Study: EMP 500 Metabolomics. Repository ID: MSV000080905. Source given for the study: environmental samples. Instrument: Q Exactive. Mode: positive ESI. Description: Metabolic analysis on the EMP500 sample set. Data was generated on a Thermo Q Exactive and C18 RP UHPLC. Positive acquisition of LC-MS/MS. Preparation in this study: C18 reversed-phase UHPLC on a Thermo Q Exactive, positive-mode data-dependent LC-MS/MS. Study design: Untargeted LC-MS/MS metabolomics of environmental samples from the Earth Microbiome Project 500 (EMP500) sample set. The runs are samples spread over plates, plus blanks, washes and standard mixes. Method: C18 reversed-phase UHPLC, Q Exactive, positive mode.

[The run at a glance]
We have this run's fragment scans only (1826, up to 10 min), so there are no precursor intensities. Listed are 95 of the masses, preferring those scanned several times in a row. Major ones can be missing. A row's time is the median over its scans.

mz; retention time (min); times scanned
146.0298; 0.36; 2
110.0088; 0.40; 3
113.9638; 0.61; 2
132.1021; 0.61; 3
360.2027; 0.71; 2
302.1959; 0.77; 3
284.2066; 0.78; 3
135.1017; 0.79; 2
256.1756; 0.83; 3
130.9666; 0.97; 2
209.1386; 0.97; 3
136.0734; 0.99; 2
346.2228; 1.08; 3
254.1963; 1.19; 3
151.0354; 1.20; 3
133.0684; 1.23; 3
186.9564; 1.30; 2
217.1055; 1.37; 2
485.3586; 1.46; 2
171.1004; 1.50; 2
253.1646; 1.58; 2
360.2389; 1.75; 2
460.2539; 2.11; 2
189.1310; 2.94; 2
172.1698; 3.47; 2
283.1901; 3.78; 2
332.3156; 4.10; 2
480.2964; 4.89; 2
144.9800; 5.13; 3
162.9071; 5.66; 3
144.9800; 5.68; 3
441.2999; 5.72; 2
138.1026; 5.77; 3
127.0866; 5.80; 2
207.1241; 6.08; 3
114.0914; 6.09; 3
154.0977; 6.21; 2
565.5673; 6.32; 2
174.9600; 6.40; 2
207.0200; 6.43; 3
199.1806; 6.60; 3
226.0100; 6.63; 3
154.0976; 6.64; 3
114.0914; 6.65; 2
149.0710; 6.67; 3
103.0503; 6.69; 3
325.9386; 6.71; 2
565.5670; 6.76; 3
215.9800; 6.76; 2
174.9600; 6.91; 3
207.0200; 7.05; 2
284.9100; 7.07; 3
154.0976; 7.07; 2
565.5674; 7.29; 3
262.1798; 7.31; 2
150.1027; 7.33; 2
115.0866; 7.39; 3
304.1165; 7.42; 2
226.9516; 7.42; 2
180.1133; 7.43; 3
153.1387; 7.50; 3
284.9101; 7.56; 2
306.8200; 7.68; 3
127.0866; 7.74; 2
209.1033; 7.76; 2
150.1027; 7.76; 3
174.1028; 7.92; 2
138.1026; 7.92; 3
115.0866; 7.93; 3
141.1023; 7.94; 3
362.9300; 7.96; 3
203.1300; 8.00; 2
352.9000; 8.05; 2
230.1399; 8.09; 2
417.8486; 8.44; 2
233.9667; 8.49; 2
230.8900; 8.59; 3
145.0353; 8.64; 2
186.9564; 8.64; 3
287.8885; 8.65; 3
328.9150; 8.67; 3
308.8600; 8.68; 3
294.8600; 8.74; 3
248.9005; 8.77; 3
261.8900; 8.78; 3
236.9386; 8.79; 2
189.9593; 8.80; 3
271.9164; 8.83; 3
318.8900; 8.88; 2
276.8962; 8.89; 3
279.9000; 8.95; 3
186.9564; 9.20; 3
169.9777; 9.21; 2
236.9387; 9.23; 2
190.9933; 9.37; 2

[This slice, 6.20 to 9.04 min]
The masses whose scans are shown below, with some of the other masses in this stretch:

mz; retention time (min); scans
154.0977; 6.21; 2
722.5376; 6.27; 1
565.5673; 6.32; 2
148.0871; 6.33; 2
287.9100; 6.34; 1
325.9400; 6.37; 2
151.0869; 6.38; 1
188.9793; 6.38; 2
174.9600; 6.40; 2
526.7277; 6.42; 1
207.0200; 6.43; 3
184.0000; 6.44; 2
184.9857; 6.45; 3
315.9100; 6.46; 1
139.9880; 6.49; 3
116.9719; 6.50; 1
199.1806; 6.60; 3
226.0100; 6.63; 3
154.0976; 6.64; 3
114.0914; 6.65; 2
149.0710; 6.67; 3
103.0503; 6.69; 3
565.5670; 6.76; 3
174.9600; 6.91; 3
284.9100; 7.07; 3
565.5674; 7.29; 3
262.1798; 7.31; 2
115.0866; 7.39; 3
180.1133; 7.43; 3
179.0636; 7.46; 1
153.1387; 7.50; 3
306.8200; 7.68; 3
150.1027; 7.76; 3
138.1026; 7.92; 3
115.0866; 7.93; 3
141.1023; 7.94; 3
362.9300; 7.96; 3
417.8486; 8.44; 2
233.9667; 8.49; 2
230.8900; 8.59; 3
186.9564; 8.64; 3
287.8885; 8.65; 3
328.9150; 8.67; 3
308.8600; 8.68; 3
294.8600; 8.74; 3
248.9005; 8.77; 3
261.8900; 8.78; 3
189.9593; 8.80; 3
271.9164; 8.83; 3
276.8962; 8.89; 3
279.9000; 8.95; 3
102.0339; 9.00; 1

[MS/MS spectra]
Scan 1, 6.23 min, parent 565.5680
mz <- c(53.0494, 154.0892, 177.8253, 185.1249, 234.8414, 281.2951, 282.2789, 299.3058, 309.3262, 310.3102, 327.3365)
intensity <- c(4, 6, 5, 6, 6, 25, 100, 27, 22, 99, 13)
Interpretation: [M+H]+ of C36H72N2O2; probably N-[2-(hexadecanoylamino)ethyl]octadecanamide, CCCCCCCCCCCCCCCCCC(=O)NCCNC(=O)CCCCCCCCCCCCCCC or a near isomer. Estimated probability 0.73.
Peak assignments:
  m/z 327.3365 C20H43N2O+
  m/z 310.3102 C20H40NO+
  m/z 309.3262 C20H41N2+
  m/z 299.3058 C18H39N2O+
  m/z 282.2789 C18H36NO+
  m/z 281.2951 C18H37N2+

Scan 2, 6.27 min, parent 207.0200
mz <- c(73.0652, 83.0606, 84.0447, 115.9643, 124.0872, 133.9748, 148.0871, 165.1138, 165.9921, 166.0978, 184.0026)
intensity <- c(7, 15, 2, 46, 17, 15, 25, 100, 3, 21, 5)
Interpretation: Unknown.

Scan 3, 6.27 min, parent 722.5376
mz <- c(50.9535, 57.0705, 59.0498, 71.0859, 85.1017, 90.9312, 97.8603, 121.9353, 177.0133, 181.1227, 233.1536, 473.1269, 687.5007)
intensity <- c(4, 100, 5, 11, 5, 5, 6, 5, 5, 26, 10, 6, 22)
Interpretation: Candidate ion formulas, none certain: C45H72NO6+, score 0.15. Mass differences fit H2O + NH3 to 687.5007. By mass alone: 85.1017 C6H13+, 71.0859 C5H11+, 57.0705 C4H9+.

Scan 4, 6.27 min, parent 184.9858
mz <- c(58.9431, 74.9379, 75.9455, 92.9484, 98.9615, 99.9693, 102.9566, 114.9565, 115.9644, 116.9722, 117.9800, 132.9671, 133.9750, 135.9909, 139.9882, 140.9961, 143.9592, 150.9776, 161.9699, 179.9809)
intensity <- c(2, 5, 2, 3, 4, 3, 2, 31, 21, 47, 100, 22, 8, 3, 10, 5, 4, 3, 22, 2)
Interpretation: Reads as inorganic or metal-containing ion. Estimated probability 0.80.

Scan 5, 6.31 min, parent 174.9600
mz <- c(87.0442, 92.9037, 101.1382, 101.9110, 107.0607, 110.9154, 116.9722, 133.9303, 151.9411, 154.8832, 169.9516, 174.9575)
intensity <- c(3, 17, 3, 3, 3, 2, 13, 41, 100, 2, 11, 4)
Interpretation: Reads as inorganic or metal-containing ion. Estimated probability 0.80.

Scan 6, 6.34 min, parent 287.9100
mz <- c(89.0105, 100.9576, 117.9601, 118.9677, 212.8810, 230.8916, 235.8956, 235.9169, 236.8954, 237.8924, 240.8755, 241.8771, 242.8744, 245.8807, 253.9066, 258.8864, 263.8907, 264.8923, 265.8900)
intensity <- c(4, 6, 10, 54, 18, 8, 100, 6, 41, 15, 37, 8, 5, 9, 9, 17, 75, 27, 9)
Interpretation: Reads as inorganic or metal-containing ion. Estimated probability 0.80.

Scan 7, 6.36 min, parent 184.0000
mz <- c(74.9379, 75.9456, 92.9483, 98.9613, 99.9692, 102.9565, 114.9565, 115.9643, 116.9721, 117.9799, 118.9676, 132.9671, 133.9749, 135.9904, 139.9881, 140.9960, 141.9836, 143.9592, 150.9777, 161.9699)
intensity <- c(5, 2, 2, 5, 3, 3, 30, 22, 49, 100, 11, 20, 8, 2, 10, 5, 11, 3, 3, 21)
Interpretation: Reads as inorganic or metal-containing ion. Estimated probability 0.80.

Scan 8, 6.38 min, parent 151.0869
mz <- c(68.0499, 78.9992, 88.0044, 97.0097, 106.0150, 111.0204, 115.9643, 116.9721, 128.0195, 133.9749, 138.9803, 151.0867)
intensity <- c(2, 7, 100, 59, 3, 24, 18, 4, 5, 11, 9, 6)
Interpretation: Tentative composition C8H11N2O+. Some main peaks are unassigned, so the spectrum may be mixed.

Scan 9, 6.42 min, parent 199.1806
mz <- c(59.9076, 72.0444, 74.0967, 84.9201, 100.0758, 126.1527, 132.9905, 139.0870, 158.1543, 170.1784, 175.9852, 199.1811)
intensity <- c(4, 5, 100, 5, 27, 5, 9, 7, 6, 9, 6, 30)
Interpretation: C11H23N2O+; most likely C11H22N2O as [M+H]+. No structure assigned. Estimated probability 0.83.
Ranked candidates for C11H22N2O [M+H]+:
  3-cyclohexyl-1,1-diethylurea, CCN(CC)C(=O)NC1CCCCC1 0.36
  none of these 0.64
Peak assignments:
  m/z 199.1811 C11H23N2O+ (precursor)
  m/z 158.1543 C9H20NO+ loss of C2H3N
  m/z 100.0758 C5H10NO+ loss of C6H13N
  m/z 74.0967 C4H12N+
  m/z 72.0444 C3H6NO+

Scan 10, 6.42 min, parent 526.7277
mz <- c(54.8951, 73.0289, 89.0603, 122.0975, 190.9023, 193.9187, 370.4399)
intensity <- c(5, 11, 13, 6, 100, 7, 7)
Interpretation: By mass alone: 122.0975 C8H12N+, 89.0603 C4H9O2+, 73.0289 C3H5O2+.

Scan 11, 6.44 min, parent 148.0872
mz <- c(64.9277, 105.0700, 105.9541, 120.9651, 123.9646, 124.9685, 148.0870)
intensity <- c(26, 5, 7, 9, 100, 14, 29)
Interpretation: Ion formula C8H10N3+; adduct and structure open. A better scan would help confirm this. Some main peaks are unassigned, so the spectrum may be mixed.

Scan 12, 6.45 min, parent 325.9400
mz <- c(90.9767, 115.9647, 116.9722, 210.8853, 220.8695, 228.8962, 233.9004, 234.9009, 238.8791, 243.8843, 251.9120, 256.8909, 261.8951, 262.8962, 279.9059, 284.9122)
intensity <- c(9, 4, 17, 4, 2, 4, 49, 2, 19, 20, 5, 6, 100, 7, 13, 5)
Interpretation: Reads as inorganic or metal-containing ion. Estimated probability 0.80.

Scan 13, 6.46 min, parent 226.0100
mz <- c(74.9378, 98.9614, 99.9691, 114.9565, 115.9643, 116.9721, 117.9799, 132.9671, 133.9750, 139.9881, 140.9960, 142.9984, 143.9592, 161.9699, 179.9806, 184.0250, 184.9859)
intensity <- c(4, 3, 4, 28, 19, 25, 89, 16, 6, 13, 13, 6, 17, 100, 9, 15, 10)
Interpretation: Reads as inorganic or metal-containing ion. Estimated probability 0.80.

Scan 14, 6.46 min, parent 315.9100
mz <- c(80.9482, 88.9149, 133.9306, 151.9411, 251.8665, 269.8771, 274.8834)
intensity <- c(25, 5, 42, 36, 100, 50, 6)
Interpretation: Reads as inorganic or metal-containing ion. Estimated probability 0.80.

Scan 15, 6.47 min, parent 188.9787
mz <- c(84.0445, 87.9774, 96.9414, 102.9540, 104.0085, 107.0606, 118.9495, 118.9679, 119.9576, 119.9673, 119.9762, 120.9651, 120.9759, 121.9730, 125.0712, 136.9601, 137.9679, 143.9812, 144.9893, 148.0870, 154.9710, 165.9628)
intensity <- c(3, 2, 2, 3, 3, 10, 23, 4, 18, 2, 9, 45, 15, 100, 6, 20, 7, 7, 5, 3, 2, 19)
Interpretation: Reads as inorganic or metal-containing ion. Estimated probability 0.80.

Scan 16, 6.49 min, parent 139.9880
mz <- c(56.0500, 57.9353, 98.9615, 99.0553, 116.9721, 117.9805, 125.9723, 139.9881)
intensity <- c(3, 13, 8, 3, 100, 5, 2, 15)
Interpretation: Reads as inorganic or metal-containing ion. Estimated probability 0.80.

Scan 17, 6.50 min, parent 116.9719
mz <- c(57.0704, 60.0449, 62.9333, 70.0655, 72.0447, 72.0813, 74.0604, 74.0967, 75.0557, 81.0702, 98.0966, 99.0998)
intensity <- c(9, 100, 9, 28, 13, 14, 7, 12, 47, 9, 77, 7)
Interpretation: No annotation.

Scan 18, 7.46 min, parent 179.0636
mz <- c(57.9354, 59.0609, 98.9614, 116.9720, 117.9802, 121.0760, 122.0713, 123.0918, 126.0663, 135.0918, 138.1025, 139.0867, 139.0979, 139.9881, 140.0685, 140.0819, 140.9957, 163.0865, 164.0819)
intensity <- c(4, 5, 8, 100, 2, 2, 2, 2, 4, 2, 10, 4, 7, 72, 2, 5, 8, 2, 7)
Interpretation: Reads as inorganic or metal-containing ion. Estimated probability 0.80.

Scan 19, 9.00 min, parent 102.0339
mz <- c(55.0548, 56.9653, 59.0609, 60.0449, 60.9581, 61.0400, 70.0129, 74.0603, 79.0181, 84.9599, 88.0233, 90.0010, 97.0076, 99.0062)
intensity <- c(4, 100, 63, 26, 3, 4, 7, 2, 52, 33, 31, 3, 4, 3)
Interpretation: No annotation.

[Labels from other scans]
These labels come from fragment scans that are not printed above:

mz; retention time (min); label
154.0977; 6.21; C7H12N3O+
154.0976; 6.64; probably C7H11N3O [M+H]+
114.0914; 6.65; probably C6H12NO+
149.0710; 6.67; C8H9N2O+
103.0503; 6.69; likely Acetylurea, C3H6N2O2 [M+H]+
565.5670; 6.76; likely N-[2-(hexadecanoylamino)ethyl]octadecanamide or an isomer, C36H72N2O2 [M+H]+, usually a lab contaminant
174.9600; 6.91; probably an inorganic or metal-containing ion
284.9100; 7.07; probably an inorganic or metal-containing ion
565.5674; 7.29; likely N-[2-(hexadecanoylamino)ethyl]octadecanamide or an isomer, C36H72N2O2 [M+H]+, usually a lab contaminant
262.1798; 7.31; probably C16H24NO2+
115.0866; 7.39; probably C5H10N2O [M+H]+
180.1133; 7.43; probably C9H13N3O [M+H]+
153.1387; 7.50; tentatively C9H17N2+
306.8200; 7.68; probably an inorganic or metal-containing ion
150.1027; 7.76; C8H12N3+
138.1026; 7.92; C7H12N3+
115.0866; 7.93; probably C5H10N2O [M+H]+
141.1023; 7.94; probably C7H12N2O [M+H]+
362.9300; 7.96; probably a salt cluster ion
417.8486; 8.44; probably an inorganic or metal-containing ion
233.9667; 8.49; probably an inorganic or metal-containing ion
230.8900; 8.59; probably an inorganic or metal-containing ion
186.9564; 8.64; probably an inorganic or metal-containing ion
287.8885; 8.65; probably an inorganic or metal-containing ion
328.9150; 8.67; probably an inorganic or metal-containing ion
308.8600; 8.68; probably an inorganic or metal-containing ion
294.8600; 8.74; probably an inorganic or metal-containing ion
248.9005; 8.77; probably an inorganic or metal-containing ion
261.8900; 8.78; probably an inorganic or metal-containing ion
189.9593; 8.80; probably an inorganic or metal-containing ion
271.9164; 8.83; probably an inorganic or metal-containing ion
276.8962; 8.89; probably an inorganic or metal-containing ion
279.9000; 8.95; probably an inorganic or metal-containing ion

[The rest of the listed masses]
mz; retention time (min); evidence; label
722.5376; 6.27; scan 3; unlabelled
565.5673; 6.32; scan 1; likely N-[2-(hexadecanoylamino)ethyl]octadecanamide or an isomer, C36H72N2O2 [M+H]+, usually a lab contaminant
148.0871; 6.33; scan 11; probably C8H10N3+ (the spectrum may be mixed)
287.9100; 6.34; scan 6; probably an inorganic or metal-containing ion
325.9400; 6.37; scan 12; probably an inorganic or metal-containing ion
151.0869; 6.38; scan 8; tentatively C8H11N2O+ (the spectrum may be mixed)
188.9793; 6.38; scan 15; probably an inorganic or metal-containing ion
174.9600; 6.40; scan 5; probably an inorganic or metal-containing ion
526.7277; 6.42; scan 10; unlabelled
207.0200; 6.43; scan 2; unlabelled
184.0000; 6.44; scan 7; probably an inorganic or metal-containing ion
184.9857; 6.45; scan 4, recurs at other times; probably an inorganic or metal-containing ion (perhaps background, or a peak's tail)
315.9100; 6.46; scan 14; probably an inorganic or metal-containing ion
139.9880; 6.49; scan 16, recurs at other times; probably an inorganic or metal-containing ion (perhaps background, or a peak's tail)
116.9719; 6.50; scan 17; unlabelled
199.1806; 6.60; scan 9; probably C11H22N2O [M+H]+
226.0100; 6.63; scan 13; probably an inorganic or metal-containing ion
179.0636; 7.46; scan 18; probably an inorganic or metal-containing ion
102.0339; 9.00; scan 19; unlabelled